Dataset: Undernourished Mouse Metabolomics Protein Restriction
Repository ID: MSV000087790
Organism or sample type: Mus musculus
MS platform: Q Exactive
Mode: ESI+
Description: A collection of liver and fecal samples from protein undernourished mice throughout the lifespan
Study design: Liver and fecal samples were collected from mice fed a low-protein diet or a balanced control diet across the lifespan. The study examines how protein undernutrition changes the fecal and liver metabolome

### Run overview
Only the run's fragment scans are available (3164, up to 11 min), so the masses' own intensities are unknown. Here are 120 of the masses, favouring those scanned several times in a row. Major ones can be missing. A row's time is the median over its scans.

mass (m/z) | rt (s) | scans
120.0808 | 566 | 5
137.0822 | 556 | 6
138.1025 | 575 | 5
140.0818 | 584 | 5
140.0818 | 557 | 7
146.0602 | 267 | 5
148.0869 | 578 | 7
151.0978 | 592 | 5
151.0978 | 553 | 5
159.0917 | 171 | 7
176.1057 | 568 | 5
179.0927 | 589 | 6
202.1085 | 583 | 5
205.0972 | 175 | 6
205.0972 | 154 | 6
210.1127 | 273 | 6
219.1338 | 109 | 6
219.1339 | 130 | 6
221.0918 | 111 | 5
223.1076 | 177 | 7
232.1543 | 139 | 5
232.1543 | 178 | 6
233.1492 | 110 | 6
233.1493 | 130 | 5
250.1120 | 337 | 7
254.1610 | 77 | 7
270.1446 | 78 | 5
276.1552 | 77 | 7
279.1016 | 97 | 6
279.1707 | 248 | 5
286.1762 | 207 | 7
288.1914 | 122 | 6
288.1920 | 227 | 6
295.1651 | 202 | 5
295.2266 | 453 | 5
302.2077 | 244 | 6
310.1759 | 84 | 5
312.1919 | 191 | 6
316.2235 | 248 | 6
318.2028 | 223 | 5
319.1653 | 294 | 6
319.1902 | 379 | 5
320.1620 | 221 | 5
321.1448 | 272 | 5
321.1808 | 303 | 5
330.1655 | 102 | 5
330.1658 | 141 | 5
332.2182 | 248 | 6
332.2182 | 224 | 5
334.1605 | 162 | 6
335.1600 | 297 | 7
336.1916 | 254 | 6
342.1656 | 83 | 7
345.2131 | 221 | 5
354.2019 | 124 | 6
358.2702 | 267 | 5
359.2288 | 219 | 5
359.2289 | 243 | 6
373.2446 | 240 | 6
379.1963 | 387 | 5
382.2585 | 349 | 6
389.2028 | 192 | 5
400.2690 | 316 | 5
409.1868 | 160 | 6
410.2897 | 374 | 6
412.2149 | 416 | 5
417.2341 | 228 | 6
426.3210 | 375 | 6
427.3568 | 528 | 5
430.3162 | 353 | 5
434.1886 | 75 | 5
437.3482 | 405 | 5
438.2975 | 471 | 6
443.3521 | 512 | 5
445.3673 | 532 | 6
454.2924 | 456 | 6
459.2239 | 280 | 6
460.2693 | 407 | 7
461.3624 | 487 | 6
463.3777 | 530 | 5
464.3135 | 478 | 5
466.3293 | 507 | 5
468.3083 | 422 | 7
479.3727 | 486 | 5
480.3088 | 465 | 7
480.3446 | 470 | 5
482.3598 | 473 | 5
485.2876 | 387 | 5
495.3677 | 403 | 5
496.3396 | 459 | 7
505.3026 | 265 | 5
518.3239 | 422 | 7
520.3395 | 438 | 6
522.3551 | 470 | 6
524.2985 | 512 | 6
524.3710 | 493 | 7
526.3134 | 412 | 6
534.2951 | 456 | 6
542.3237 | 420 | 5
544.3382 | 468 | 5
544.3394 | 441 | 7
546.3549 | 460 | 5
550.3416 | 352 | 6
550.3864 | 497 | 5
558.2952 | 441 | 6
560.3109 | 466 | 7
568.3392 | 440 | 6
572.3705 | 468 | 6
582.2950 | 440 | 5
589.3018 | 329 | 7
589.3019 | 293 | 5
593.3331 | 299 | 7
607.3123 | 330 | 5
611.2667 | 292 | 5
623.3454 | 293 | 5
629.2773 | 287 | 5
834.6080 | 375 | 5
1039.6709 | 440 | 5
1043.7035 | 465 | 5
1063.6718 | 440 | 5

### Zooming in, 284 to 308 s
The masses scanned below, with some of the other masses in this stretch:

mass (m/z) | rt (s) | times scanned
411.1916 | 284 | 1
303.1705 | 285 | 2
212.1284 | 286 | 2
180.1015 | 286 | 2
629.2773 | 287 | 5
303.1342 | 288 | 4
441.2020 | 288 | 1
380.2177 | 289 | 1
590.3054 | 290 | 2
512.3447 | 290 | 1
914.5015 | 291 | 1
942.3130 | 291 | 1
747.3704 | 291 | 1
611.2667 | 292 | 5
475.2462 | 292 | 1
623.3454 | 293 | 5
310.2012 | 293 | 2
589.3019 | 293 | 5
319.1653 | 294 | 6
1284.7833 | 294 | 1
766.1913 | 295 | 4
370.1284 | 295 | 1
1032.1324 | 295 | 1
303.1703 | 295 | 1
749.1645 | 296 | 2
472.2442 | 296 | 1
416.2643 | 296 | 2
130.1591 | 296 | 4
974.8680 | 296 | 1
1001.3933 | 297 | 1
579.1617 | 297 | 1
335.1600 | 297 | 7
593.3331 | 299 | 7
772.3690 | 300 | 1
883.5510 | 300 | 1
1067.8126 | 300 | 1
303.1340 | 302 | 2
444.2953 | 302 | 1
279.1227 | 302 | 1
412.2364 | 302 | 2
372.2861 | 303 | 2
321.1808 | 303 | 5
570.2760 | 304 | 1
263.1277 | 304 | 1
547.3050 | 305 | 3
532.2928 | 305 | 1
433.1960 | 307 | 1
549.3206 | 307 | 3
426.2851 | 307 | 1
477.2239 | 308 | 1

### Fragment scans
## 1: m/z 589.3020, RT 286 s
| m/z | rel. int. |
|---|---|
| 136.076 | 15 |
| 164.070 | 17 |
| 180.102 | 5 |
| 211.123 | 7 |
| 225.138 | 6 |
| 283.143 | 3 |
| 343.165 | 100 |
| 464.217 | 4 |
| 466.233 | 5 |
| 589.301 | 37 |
Tentatively C=CC1=C(C)C(CC2=NC(=Cc3[nH]c(CC4NC(=O)C(C)=C4CC)c(C)c3CCC(=O)O)C(CCC(=O)O)=C2C)NC1=O (C33H40N4O6, [M+H]+). Class: Tetrapyrroles and derivatives.
Peak assignments: 136.076 = C8H10NO+ | 164.070 = C9H10NO2+ | 180.102 = C10H14NO2+ | 211.123 = C14H15N2+ | 225.138 = C15H17N2+ | 343.165 = C19H23N2O4+ | 466.233 = C26H32N3O5+ | 589.301 = C33H41N4O6+ (precursor)
Structure candidates for C33H40N4O6 [M+H]+, most likely first: C=CC1=C(C)C(CC2=NC(=Cc3[nH]c(CC4NC(=O)C(C)=C4CC)c(C)c3CCC(=O)O)C(CCC(=O)O)=C2C)NC1=O (0.64) | something else (0.36)

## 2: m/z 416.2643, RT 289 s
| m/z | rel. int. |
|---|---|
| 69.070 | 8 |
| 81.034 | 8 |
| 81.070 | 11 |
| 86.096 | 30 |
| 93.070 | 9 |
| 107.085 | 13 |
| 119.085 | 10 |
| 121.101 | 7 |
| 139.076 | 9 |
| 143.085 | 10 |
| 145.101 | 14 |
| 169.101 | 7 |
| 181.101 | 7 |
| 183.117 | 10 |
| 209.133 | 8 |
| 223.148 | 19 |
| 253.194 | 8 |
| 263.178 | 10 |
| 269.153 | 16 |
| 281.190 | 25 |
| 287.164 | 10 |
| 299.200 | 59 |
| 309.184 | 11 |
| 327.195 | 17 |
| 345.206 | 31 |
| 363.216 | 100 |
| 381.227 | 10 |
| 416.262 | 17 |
Ion formula probably C21H38NO7+.
Peak assignments: 69.070 = C5H9+ | 81.034 = C5H5O+ | 81.070 = C6H9+ | 93.070 = C7H9+ | 107.085 = C8H11+ | 119.085 = C9H11+ | 121.101 = C9H13+ | 139.076 = C8H11O2+ | 143.085 = C11H11+ | 145.101 = C11H13+ | 169.101 = C13H13+ | 181.101 = C14H13+ | 183.117 = C14H15+ | 209.133 = C16H17+ | 223.148 = C17H19+ | 253.194 = C19H25+ | 269.153 = C18H21O2+ | 281.190 = C20H25O+ | 287.164 = C18H23O3+ | 299.200 = C20H27O2+ | 327.195 = C21H27O3+ | 345.206 = C21H29O4+ | 363.216 = C21H31O5+ loss of 2 H2O + NH3 | 381.227 = C21H33O6+ loss of H2O + NH3 | 416.262 = C21H38NO7+ (precursor)

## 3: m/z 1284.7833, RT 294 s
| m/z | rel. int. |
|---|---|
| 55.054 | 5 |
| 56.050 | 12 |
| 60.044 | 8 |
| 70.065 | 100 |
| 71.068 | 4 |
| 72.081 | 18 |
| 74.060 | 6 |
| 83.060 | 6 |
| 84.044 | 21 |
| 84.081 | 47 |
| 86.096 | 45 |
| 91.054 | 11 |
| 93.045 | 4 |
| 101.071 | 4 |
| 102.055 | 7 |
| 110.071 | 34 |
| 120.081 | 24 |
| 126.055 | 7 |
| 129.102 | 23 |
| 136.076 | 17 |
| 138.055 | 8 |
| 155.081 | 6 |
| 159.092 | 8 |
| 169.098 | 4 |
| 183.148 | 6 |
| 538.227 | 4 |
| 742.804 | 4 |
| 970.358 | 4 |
By mass alone: 159.092 C10H11N2+, 138.055 C7H8NO2+, 136.076 C8H10NO+, 129.102 C6H13N2O+, 126.055 C6H8NO2+, 120.081 C8H10N+, 110.071 C5H8N3+, 102.055 C4H8NO2+, 91.054 C7H7+, 86.096 C5H12N+, 84.081 C5H10N+, 84.044 C4H6NO+, 83.060 C4H7N2+, 74.060 C3H8NO+, 72.081 C4H10N+, 70.065 C4H8N+, 60.044 C2H6NO+, 56.050 C3H6N+, 55.054 C4H7+. Often a marker: 136.076 (tyrosine immonium), 120.081 (phenylalanine immonium), 110.071 (histidine immonium); isomers are possible.

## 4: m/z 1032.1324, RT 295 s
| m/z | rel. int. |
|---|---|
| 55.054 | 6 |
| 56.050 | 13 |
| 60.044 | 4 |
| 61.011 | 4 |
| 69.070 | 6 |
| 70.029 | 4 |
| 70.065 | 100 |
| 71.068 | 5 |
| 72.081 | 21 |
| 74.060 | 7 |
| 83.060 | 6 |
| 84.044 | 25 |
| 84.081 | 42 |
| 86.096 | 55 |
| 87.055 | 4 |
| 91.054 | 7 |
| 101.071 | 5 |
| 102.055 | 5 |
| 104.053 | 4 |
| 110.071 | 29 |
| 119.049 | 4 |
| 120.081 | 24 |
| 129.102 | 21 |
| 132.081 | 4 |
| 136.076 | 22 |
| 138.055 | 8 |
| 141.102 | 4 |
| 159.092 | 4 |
By mass alone: 138.055 C7H8NO2+, 136.076 C8H10NO+, 129.102 C6H13N2O+, 120.081 C8H10N+, 110.071 C5H8N3+, 102.055 C4H8NO2+, 101.071 C4H9N2O+, 91.054 C7H7+, 86.096 C5H12N+, 84.081 C5H10N+, 84.044 C4H6NO+, 83.060 C4H7N2+, 74.060 C3H8NO+, 72.081 C4H10N+, 70.065 C4H8N+, 69.070 C5H9+, 56.050 C3H6N+, 55.054 C4H7+. Often a marker: 136.076 (tyrosine immonium), 120.081 (phenylalanine immonium), 110.071 (histidine immonium); isomers are possible.

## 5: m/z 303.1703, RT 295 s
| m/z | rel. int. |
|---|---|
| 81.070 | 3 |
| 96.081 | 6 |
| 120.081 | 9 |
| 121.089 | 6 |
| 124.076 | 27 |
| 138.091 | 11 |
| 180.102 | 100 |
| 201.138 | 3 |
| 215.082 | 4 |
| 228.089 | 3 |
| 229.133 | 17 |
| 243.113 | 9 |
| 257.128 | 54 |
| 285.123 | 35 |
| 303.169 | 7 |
Ion formula probably C17H23N2O3+. May be an in-source fragment.
Peak assignments: 96.081 = C6H10N+ | 120.081 = C8H10N+ | 124.076 = C7H10NO+ | 138.091 = C8H12NO+ | 180.102 = C10H14NO2+ | 229.133 = C14H17N2O+ loss of C3H6O2 | 243.113 = C14H15N2O2+ loss of C3H8O | 257.128 = C15H17N2O2+ loss of C2H6O | 303.169 = C17H23N2O3+ (precursor)

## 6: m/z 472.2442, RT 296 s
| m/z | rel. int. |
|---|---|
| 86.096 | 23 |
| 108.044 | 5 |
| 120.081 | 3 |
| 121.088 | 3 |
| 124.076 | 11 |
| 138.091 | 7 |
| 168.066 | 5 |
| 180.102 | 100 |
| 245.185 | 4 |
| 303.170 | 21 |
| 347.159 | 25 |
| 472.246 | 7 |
Candidate ion formulas, none certain: C25H34N3O6+, score 0.47. By mass alone: 138.091 C8H12NO+, 124.076 C7H10NO+, 108.044 C6H6NO+, 86.096 C5H12N+. Often a marker: 86.096 (leucine or isoleucine immonium); isomers are possible.

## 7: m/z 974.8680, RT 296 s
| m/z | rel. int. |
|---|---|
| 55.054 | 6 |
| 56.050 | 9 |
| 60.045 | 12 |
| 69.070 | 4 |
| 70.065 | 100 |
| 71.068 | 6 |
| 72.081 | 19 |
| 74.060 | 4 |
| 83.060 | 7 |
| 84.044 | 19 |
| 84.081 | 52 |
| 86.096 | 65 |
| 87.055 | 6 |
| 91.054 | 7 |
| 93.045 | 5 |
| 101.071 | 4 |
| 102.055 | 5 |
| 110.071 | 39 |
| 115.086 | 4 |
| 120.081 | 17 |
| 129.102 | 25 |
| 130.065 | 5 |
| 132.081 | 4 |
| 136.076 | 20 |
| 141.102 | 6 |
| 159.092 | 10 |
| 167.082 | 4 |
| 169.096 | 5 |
By mass alone: 159.092 C10H11N2+, 141.102 C7H13N2O+, 136.076 C8H10NO+, 130.065 C9H8N+, 129.102 C6H13N2O+, 120.081 C8H10N+, 110.071 C5H8N3+, 102.055 C4H8NO2+, 91.054 C7H7+, 87.055 C3H7N2O+, 86.096 C5H12N+, 84.081 C5H10N+, 84.044 C4H6NO+, 83.060 C4H7N2+, 72.081 C4H10N+, 70.065 C4H8N+, 60.045 C2H6NO+, 56.050 C3H6N+, 55.054 C4H7+. Often a marker: 136.076 (tyrosine immonium), 120.081 (phenylalanine immonium), 110.071 (histidine immonium); isomers are possible.

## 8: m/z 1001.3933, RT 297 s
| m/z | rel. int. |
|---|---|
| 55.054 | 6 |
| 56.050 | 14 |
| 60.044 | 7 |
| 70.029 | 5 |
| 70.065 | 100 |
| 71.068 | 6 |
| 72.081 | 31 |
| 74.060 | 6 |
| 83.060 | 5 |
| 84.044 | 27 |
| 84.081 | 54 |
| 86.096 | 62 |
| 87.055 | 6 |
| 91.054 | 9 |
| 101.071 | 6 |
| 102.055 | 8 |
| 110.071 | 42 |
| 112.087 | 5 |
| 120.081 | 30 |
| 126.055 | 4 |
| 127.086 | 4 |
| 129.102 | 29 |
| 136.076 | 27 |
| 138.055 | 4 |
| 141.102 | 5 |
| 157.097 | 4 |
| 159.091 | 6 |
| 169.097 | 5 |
By mass alone: 159.091 C10H11N2+, 136.076 C8H10NO+, 129.102 C6H13N2O+, 120.081 C8H10N+, 110.071 C5H8N3+, 102.055 C4H8NO2+, 101.071 C4H9N2O+, 91.054 C7H7+, 87.055 C3H7N2O+, 86.096 C5H12N+, 84.081 C5H10N+, 84.044 C4H6NO+, 83.060 C4H7N2+, 74.060 C3H8NO+, 72.081 C4H10N+, 70.065 C4H8N+, 70.029 C3H4NO+, 60.044 C2H6NO+, 56.050 C3H6N+, 55.054 C4H7+. Often a marker: 136.076 (tyrosine immonium), 120.081 (phenylalanine immonium), 110.071 (histidine immonium); isomers are possible.

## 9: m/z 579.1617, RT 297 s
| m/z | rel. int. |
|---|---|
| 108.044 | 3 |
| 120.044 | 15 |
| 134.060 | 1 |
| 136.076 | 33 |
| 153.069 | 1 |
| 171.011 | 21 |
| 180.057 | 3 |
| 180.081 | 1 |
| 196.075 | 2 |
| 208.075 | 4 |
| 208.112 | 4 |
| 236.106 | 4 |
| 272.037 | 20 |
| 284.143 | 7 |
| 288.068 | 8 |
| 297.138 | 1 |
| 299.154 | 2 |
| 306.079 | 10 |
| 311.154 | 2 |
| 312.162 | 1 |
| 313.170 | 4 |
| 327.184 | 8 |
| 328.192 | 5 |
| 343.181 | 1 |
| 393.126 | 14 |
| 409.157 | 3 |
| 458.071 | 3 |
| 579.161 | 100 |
The ion is C30H31N2O6S2+. Class: Benzene and substituted derivatives.
Peak assignments: 108.044 = C6H6NO+ | 120.044 = C7H6NO+ | 134.060 = C8H8NO+ | 136.076 = C8H10NO+ | 171.011 = C7H7O3S+ | 196.075 = C13H10NO+ | 208.075 = C14H10NO+ | 208.112 = C15H14N+ | 236.106 = C16H14NO+ | 272.037 = C14H10NO3S+ | 284.143 = C21H18N+ | 288.068 = C15H14NO3S+ | 299.154 = C21H19N2+ | 306.079 = C15H16NO4S+ | 311.154 = C22H19N2+ | 313.170 = C22H21N2+ | 327.184 = C23H23N2+ | 328.192 = C23H24N2+• | 393.126 = C22H21N2O3S+ | 409.157 = C23H25N2O3S+ | 458.071 = C22H20NO6S2+ | 579.161 = C30H31N2O6S2+ (precursor)

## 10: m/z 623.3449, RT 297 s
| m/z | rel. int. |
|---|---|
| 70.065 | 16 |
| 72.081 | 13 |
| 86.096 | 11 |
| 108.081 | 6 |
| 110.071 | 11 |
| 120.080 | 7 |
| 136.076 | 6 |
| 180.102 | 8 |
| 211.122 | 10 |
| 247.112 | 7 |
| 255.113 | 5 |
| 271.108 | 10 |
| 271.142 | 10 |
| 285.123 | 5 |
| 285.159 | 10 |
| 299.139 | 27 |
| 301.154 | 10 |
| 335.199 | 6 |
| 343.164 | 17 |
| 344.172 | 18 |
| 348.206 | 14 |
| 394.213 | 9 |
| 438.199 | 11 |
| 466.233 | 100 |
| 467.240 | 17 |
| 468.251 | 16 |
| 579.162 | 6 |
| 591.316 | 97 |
Ion formula probably C34H47N4O7+.
Peak assignments: 70.065 = C4H8N+ | 72.081 = C4H10N+ | 86.096 = C5H12N+ | 108.081 = C7H10N+ | 110.071 = C5H8N3+ | 120.080 = C8H10N+ | 136.076 = C8H10NO+ | 180.102 = C10H14NO2+ | 211.122 = C14H15N2+ | 247.112 = C18H15O+ | 255.113 = C15H15N2O2+ | 271.108 = C15H15N2O3+ | 285.123 = C16H17N2O3+ | 285.159 = C17H21N2O2+ | 299.139 = C17H19N2O3+ | 301.154 = C17H21N2O3+ | 343.164 = C19H23N2O4+ | 344.172 = C19H24N2O4+• | 348.206 = C22H26N3O+ | 394.213 = C23H28N3O3+ | 466.233 = C26H32N3O5+ | 467.240 = C26H33N3O5+• | 591.316 = C33H43N4O6+ loss of CH4O

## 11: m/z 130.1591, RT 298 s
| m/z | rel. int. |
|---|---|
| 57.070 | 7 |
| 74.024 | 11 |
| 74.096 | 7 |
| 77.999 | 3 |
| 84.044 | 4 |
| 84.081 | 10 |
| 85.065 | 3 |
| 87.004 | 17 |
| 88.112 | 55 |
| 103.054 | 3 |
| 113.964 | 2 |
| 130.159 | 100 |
The ion is C8H20N+. Class: Organonitrogen compounds.
Peak assignments: 57.070 = C4H9+ loss of C4H11N | 74.096 = C4H12N+ loss of C4H8 | 88.112 = C5H14N+ loss of C3H6 | 130.159 = C8H20N+ (precursor)

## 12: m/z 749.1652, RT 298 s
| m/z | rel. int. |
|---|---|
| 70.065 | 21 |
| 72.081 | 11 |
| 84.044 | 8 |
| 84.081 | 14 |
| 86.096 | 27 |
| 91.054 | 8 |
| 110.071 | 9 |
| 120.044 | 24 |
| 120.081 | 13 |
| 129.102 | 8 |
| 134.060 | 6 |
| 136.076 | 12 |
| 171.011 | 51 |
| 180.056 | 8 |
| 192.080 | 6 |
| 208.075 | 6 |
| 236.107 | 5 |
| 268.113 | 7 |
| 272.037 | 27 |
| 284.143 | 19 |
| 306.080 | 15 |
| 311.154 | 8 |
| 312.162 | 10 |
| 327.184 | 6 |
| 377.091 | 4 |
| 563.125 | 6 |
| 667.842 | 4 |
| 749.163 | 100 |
Formula C37H36N2O9S3, ion [M+H]+. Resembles Acid Blue 9 (CCN(Cc1cccc(S(=O)(=O)O)c1)c1ccc(C(=C2C=CC(=[N+](CC)Cc3cccc(S(=O)(=O)O)c3)C=C2)c2ccccc2S(=O)(=O)[O-])cc1) but not peak for peak; possibly an isomer. (Benzene and substituted derivatives).
Peak assignments: 91.054 = C7H7+ | 120.044 = C7H6NO+ | 134.060 = C8H8NO+ | 136.076 = C8H10NO+ | 171.011 = C7H7O3S+ | 192.080 = C14H10N+ | 208.075 = C14H10NO+ | 236.107 = C16H14NO+ | 268.113 = C14H20O3S+• | 272.037 = C14H10NO3S+ | 284.143 = C21H18N+ | 306.080 = C15H16NO4S+ | 311.154 = C22H19N2+ | 312.162 = C16H26NO3S+ | 749.163 = C37H37N2O9S3+ (precursor)

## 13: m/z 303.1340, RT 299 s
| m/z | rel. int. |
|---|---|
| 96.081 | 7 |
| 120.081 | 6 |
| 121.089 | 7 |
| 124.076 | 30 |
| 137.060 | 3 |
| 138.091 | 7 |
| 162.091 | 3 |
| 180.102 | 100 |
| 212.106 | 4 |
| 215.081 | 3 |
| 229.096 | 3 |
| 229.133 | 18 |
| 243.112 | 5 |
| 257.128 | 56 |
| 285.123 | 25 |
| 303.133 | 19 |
The ion is C16H19N2O4+.
Peak assignments: 96.081 = C6H10N+ | 120.081 = C8H10N+ | 124.076 = C7H10NO+ | 138.091 = C8H12NO+ | 180.102 = C10H14NO2+ | 229.133 = C14H17N2O+ loss of C2H2O3 | 243.112 = C14H15N2O2+ loss of C2H4O2 | 257.128 = C15H17N2O2+ loss of CH2O2 | 285.123 = C16H17N2O3+ loss of H2O | 303.133 = C16H19N2O4+ (precursor)

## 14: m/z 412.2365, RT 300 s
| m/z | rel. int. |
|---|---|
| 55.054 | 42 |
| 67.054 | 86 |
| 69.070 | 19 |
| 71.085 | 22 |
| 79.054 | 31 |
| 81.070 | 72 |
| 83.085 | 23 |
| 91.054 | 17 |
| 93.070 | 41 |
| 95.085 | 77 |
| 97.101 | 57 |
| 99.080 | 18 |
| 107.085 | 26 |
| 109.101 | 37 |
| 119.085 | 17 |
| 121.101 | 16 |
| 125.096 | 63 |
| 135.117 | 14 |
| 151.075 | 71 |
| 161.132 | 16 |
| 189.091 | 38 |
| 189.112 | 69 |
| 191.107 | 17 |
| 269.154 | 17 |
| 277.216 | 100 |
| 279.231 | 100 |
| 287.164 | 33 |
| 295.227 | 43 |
Likely formula C18H34O7S ([M+NH4]+, ion C18H38NO7S+).
Peak assignments: 55.054 = C4H7+ | 67.054 = C5H7+ | 69.070 = C5H9+ | 71.085 = C5H11+ | 79.054 = C6H7+ | 81.070 = C6H9+ | 83.085 = C6H11+ | 91.054 = C7H7+ | 93.070 = C7H9+ | 95.085 = C7H11+ | 97.101 = C7H13+ | 99.080 = C6H11O+ | 107.085 = C8H11+ | 109.101 = C8H13+ | 119.085 = C9H11+ | 121.101 = C9H13+ | 125.096 = C8H13O+ | 135.117 = C10H15+ | 151.075 = C9H11O2+ | 161.132 = C12H17+ | 189.091 = C12H13O2+ | 189.112 = C9H17O4+ | 191.107 = C12H15O2+

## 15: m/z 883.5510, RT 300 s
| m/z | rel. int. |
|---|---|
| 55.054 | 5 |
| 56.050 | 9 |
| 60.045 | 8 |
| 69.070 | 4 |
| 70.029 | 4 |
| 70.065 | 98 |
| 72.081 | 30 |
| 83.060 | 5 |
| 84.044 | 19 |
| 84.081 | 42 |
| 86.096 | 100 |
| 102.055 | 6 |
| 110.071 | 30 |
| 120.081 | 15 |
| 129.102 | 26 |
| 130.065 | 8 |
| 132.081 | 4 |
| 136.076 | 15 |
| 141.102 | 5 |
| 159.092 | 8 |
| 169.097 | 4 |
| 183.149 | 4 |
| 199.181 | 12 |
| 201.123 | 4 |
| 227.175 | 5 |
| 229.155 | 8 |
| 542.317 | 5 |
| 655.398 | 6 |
By mass alone: 159.092 C10H11N2+, 136.076 C8H10NO+, 130.065 C9H8N+, 129.102 C6H13N2O+, 120.081 C8H10N+, 110.071 C5H8N3+, 102.055 C4H8NO2+, 86.096 C5H12N+, 84.081 C5H10N+, 84.044 C4H6NO+, 83.060 C4H7N2+, 72.081 C4H10N+, 70.065 C4H8N+, 60.045 C2H6NO+, 56.050 C3H6N+, 55.054 C4H7+. Often a marker: 136.076 (tyrosine immonium), 110.071 (histidine immonium), 86.096 (leucine or isoleucine immonium); isomers are possible.

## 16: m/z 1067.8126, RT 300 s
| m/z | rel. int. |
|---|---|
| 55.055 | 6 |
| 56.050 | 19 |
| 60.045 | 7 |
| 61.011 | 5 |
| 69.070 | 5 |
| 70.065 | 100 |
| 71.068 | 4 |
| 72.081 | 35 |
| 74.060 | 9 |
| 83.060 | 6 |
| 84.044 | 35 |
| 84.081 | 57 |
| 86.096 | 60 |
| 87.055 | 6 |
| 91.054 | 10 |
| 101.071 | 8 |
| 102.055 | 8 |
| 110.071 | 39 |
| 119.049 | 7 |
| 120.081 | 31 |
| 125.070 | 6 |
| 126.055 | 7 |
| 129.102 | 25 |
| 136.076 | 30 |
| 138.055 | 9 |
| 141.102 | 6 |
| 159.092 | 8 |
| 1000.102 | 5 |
By mass alone: 159.092 C10H11N2+, 141.102 C7H13N2O+, 138.055 C7H8NO2+, 136.076 C8H10NO+, 129.102 C6H13N2O+, 126.055 C6H8NO2+, 125.070 C6H9N2O+, 120.081 C8H10N+, 110.071 C5H8N3+, 102.055 C4H8NO2+, 101.071 C4H9N2O+, 91.054 C7H7+, 87.055 C3H7N2O+, 86.096 C5H12N+, 84.081 C5H10N+, 84.044 C4H6NO+, 83.060 C4H7N2+, 74.060 C3H8NO+, 72.081 C4H10N+, 70.065 C4H8N+, 69.070 C5H9+, 60.045 C2H6NO+, 56.050 C3H6N+, 55.055 C4H7+. Often a marker: 136.076 (tyrosine immonium), 120.081 (phenylalanine immonium), 110.071 (histidine immonium); isomers are possible.

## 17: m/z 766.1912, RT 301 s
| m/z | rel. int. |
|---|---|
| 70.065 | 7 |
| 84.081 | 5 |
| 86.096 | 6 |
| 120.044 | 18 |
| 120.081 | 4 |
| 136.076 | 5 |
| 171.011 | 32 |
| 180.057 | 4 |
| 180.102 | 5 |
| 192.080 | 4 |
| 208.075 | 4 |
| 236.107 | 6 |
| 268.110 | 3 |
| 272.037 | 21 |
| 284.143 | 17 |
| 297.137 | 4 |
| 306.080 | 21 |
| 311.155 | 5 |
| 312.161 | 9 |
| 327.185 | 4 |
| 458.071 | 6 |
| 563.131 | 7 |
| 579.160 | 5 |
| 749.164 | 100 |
Comes out with scan 12, and the two masses fit one molecule, C37H36N2O9S3, as [M+H]+ there and [M+NH4]+ here. [M+NH4]+ of C37H36N2O9S3: Acid Blue 9, CCN(Cc1cccc(S(=O)(=O)O)c1)c1ccc(C(=C2C=CC(=[N+](CC)Cc3cccc(S(=O)(=O)[O-])c3)C=C2)c2ccccc2S(=O)(=O)O)cc1, or an isomer much like it. Class: Benzene and substituted derivatives.
Peak assignments: 70.065 = C4H8N+ | 84.081 = C5H10N+ | 86.096 = C5H12N+ | 120.044 = C7H6NO+ | 120.081 = C8H10N+ | 136.076 = C8H10NO+ | 171.011 = C7H7O3S+ | 180.102 = C10H14NO2+ | 306.080 = C15H16NO4S+ | 563.131 = C29H27N2O6S2+ | 749.164 = C37H37N2O9S3+ loss of NH3
Structure candidates for C37H36N2O9S3 [M+NH4]+, most likely first: Acid Blue 9, CCN(Cc1cccc(S(=O)(=O)O)c1)c1ccc(C(=C2C=CC(=[N+](CC)Cc3cccc(S(=O)(=O)[O-])c3)C=C2)c2ccccc2S(=O)(=O)O)cc1 (0.43) | C.I. Acid Green 5, CCN(Cc1cccc(S(=O)(=O)O)c1)c1ccc(C(=C2C=CC(=[N+](CC)Cc3cccc(S(=O)(=O)[O-])c3)C=C2)c2ccc(S(=O)(=O)O)cc2)cc1 (0.06) | CCN(Cc1ccccc1S(=O)(=O)O)c1ccc(C(=C2C=CC(=[N+](CC)Cc3ccccc3S(=O)(=O)O)C=C2)c2ccccc2S(=O)(=O)[O-])cc1 (0.05) | something else (0.46)

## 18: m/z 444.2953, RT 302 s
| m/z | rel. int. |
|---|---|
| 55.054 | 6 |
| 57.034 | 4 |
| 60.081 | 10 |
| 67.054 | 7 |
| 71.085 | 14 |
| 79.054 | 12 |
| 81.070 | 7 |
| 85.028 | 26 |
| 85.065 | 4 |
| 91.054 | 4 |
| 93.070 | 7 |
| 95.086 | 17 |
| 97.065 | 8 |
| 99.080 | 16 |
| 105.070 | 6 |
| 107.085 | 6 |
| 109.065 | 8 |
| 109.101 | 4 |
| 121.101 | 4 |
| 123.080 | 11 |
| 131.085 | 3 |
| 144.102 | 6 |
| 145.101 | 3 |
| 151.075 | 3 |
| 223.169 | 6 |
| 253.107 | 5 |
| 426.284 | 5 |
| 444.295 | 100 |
Likely formula C23H41NO7 ([M+H]+, ion C23H42NO7+). Class: Fatty Acyls.
Peak assignments: 55.054 = C4H7+ | 57.034 = C3H5O+ | 60.081 = C3H10N+ | 67.054 = C5H7+ | 71.085 = C5H11+ | 79.054 = C6H7+ | 81.070 = C6H9+ | 85.028 = C4H5O2+ | 85.065 = C5H9O+ | 91.054 = C7H7+ | 93.070 = C7H9+ | 95.086 = C7H11+ | 97.065 = C6H9O+ | 99.080 = C6H11O+ | 105.070 = C8H9+ | 107.085 = C8H11+ | 109.065 = C7H9O+ | 109.101 = C8H13+ | 121.101 = C9H13+ | 123.080 = C8H11O+ | 131.085 = C10H11+ | 144.102 = C7H14NO2+ | 145.101 = C11H13+ | 151.075 = C9H11O2+ | 223.169 = C14H23O2+ | 426.284 = C23H40NO6+ loss of H2O | 444.295 = C23H42NO7+ (precursor)

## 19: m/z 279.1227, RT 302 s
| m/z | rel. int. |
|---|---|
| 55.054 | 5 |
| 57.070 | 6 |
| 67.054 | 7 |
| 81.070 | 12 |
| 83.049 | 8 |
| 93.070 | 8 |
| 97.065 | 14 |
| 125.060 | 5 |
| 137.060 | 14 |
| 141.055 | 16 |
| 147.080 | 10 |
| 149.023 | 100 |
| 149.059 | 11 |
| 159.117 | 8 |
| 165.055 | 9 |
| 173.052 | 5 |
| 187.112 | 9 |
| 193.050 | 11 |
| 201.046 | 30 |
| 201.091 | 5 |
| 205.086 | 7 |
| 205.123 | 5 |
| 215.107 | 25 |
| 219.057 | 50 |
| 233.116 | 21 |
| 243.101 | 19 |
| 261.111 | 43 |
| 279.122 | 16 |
Likely formula C15H18O5 ([M+H]+, ion C15H19O5+).
Peak assignments: 55.054 = C4H7+ | 57.070 = C4H9+ | 67.054 = C5H7+ | 81.070 = C6H9+ | 83.049 = C5H7O+ | 93.070 = C7H9+ | 97.065 = C6H9O+ | 125.060 = C7H9O2+ | 137.060 = C8H9O2+ | 141.055 = C7H9O3+ | 147.080 = C10H11O+ | 149.023 = C8H5O3+ | 149.059 = C9H9O2+ | 159.117 = C12H15+ | 165.055 = C9H9O3+ | 187.112 = C13H15O+ loss of C2H4O4 | 193.050 = C10H9O4+ loss of C5H10O | 201.091 = C13H13O2+ loss of C2H6O3 | 205.086 = C12H13O3+ loss of C3H6O2 | 205.123 = C13H17O2+ loss of C2H2O3 | 215.107 = C14H15O2+ loss of CH2O2 + H2O | 233.116 = C14H17O3+ loss of CH2O2 | 243.101 = C15H15O3+ loss of 2 H2O | 261.111 = C15H17O4+ loss of H2O | 279.122 = C15H19O5+ (precursor)

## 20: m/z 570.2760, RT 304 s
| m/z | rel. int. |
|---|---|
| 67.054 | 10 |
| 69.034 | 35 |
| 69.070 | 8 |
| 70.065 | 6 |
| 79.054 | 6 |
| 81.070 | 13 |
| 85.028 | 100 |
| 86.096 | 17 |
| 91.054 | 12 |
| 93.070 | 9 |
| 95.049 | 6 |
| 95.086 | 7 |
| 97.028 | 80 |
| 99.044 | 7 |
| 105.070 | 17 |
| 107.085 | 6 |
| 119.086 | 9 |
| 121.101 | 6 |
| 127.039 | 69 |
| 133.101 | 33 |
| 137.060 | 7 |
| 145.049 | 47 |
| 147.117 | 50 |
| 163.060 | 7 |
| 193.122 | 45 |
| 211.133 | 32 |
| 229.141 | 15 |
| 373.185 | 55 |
Likely formula C24H40O14 ([M+NH4]+, ion C24H44NO14+).
Peak assignments: 67.054 = C5H7+ | 69.034 = C4H5O+ | 69.070 = C5H9+ | 79.054 = C6H7+ | 81.070 = C6H9+ | 85.028 = C4H5O2+ | 91.054 = C7H7+ | 93.070 = C7H9+ | 95.049 = C6H7O+ | 95.086 = C7H11+ | 97.028 = C5H5O2+ | 99.044 = C5H7O2+ | 105.070 = C8H9+ | 107.085 = C8H11+ | 119.086 = C9H11+ | 121.101 = C9H13+ | 127.039 = C6H7O3+ | 133.101 = C10H13+ | 137.060 = C8H9O2+ | 145.049 = C6H9O4+ | 147.117 = C11H15+ | 163.060 = C6H11O5+ | 193.122 = C12H17O2+ | 211.133 = C12H19O3+ | 373.185 = C18H29O8+

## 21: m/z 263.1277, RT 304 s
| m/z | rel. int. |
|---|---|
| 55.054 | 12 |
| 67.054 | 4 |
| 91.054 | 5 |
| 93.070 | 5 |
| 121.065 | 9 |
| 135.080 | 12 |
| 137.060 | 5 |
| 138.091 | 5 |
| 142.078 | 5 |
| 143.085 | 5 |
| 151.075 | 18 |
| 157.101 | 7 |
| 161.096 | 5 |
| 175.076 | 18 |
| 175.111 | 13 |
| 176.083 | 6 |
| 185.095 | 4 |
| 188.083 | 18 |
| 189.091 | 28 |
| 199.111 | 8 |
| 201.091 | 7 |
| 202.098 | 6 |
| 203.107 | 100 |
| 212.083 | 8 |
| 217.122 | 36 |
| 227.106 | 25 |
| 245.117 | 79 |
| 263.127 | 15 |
Ion formula probably C15H19O4+. This ion alone may not settle the call.
Peak assignments: 55.054 = C4H7+ | 67.054 = C5H7+ | 91.054 = C7H7+ | 93.070 = C7H9+ | 121.065 = C8H9O+ | 135.080 = C9H11O+ | 137.060 = C8H9O2+ | 143.085 = C11H11+ | 151.075 = C9H11O2+ | 157.101 = C12H13+ | 161.096 = C11H13O+ | 175.076 = C11H11O2+ loss of C4H8O2 | 175.111 = C12H15O+ loss of C3H4O3 | 185.095 = C13H13O+ loss of C2H6O3 | 188.083 = C12H12O2+• | 189.091 = C12H13O2+ loss of C3H6O2 | 199.111 = C14H15O+ loss of CH2O2 + H2O | 201.091 = C13H13O2+ loss of C2H6O2 | 203.107 = C13H15O2+ loss of C2H4O2 | 217.122 = C14H17O2+ loss of CH2O2 | 227.106 = C15H15O2+ loss of 2 H2O | 245.117 = C15H17O3+ loss of H2O | 263.127 = C15H19O4+ (precursor)

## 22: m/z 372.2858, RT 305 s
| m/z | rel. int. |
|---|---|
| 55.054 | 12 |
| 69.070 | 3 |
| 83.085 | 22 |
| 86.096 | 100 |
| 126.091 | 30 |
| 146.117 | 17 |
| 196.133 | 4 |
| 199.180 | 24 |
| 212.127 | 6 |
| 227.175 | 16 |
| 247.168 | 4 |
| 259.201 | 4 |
Ion formula probably C19H38N3O4+. The call may need more than this one scan.
Peak assignments: 55.054 = C4H7+ | 83.085 = C6H11+ | 86.096 = C5H12N+ | 126.091 = C7H12NO+ | 146.117 = C7H16NO2+ | 199.180 = C11H23N2O+ | 212.127 = C11H18NO3+ | 227.175 = C12H23N2O2+ | 259.201 = C13H27N2O3+

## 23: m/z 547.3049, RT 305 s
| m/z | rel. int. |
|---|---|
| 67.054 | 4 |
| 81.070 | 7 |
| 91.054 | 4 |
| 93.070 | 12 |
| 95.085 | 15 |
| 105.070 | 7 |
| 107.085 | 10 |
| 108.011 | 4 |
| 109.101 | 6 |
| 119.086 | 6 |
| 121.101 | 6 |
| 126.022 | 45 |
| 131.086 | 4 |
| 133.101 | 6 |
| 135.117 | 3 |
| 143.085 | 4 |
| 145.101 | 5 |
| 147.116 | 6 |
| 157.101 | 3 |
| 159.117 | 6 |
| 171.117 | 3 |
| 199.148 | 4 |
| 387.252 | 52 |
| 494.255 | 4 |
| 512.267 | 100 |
Ion formula probably C26H47N2O8S+. This ion alone may not settle the call.
Peak assignments: 81.070 = C6H9+ | 93.070 = C7H9+ | 95.085 = C7H11+ | 105.070 = C8H9+ | 107.085 = C8H11+ | 108.011 = C2H6NO2S+ | 109.101 = C8H13+ | 119.086 = C9H11+ | 121.101 = C9H13+ | 126.022 = C2H8NO3S+ | 133.101 = C10H13+ | 145.101 = C11H13+ | 147.116 = C11H15+ | 159.117 = C12H15+ | 387.252 = C24H35O4+ | 512.267 = C26H42NO7S+ loss of H2O + NH3

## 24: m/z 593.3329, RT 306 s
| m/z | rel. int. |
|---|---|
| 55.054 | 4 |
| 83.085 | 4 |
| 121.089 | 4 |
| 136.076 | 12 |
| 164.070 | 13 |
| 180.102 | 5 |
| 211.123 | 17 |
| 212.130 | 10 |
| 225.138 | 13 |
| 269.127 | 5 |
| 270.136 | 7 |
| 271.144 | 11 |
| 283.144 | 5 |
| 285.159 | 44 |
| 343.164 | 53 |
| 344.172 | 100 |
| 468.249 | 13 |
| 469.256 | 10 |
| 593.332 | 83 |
Likely formula C33H44N4O6 ([M+H]+, ion C33H45N4O6+). Class: Tetrapyrroles and derivatives.
Peak assignments: 136.076 = C8H10NO+ | 164.070 = C9H10NO2+ | 180.102 = C10H14NO2+ | 211.123 = C14H15N2+ | 212.130 = C14H16N2+• | 225.138 = C15H17N2+ | 269.127 = C16H17N2O2+ | 271.144 = C16H19N2O2+ | 283.144 = C17H19N2O2+ | 285.159 = C17H21N2O2+ | 343.164 = C19H23N2O4+ | 344.172 = C19H24N2O4+• | 468.249 = C26H34N3O5+ | 593.332 = C33H45N4O6+ (precursor)
Structure candidates for C33H44N4O6 [M+H]+, most likely first: CCC1=C(C)C(CC2=NC(=Cc3[nH]c(CC4NC(=O)C(C)C4CC)c(C)c3CCC(=O)O)C(CCC(=O)O)=C2C)NC1=O (in silico) (0.17) | something else (0.83)

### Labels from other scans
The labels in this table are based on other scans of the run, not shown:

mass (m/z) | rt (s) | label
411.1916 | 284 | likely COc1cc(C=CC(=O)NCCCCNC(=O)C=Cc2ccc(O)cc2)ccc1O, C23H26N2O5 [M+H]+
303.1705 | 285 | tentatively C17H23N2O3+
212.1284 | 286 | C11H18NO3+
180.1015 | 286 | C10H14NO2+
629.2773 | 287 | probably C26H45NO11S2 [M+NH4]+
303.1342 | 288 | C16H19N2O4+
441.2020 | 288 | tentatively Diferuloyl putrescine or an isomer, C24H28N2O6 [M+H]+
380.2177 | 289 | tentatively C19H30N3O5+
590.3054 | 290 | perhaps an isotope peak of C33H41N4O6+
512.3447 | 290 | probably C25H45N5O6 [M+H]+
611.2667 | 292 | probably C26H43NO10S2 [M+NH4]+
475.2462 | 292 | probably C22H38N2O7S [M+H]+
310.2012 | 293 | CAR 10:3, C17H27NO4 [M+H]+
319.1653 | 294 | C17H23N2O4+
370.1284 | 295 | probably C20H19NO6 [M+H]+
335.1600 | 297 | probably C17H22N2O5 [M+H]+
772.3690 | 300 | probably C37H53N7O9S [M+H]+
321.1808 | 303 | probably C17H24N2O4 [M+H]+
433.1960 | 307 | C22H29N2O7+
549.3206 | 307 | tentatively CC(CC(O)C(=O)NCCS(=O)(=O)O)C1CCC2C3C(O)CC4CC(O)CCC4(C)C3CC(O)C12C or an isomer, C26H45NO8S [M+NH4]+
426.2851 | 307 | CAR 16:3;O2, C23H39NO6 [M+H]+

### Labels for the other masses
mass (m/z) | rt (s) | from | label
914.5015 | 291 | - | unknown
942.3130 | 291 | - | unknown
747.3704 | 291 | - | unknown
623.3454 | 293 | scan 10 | tentatively C34H47N4O7+
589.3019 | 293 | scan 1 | tentatively C=CC1=C(C)C(CC2=NC(=Cc3[nH]c(CC4NC(=O)C(C)=C4CC)c(C)c3CCC(=O)O)C(CCC(=O)O)=C2C)NC1=O, C33H40N4O6 [M+H]+
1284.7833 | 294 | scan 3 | unknown
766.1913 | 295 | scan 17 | Acid Blue 9 or an isomer, C37H36N2O9S3 [M+NH4]+, usually a lab contaminant
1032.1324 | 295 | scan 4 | unknown
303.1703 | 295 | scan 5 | tentatively C17H23N2O3+
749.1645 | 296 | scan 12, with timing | probably [M+H]+ of the molecule that gives 766.1913 (Acid Blue 9 or an isomer), usually a lab contaminant
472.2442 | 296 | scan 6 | unknown
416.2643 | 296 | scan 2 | tentatively C21H38NO7+
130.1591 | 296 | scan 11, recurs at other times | C8H20N+ (perhaps background, or a peak's tail)
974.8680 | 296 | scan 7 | unknown
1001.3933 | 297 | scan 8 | unknown
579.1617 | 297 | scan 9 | C30H31N2O6S2+
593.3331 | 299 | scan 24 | probably C33H44N4O6 [M+H]+
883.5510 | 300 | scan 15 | unknown
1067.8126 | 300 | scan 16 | unknown
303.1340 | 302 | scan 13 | C16H19N2O4+
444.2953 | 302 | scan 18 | probably C23H41NO7 [M+H]+
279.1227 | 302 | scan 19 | probably C15H18O5 [M+H]+
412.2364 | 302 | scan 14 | probably C18H34O7S [M+NH4]+
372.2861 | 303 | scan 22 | tentatively C19H38N3O4+
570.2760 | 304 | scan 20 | probably C24H40O14 [M+NH4]+
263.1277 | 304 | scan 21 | tentatively C15H19O4+
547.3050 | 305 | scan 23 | tentatively C26H47N2O8S+
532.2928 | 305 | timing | probably [M+H]+ of the molecule that gives 549.3206 (C26H45NO8S)
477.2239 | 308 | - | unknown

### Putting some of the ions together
- At 295 s, 2 masses probably come from one molecule, Acid Blue 9 or an isomer (C37H36N2O9S3), usually a lab contaminant: 766.1913 [M+NH4]+ and 749.1645 [M+H]+.
- At 307 s, 2 masses probably come from one molecule, tentatively CC(CC(O)C(=O)NCCS(=O)(=O)O)C1CCC2C3C(O)CC4CC(O)CCC4(C)C3CC(O)C12C or an isomer (C26H45NO8S): 549.3206 [M+NH4]+ and 532.2928 [M+H]+.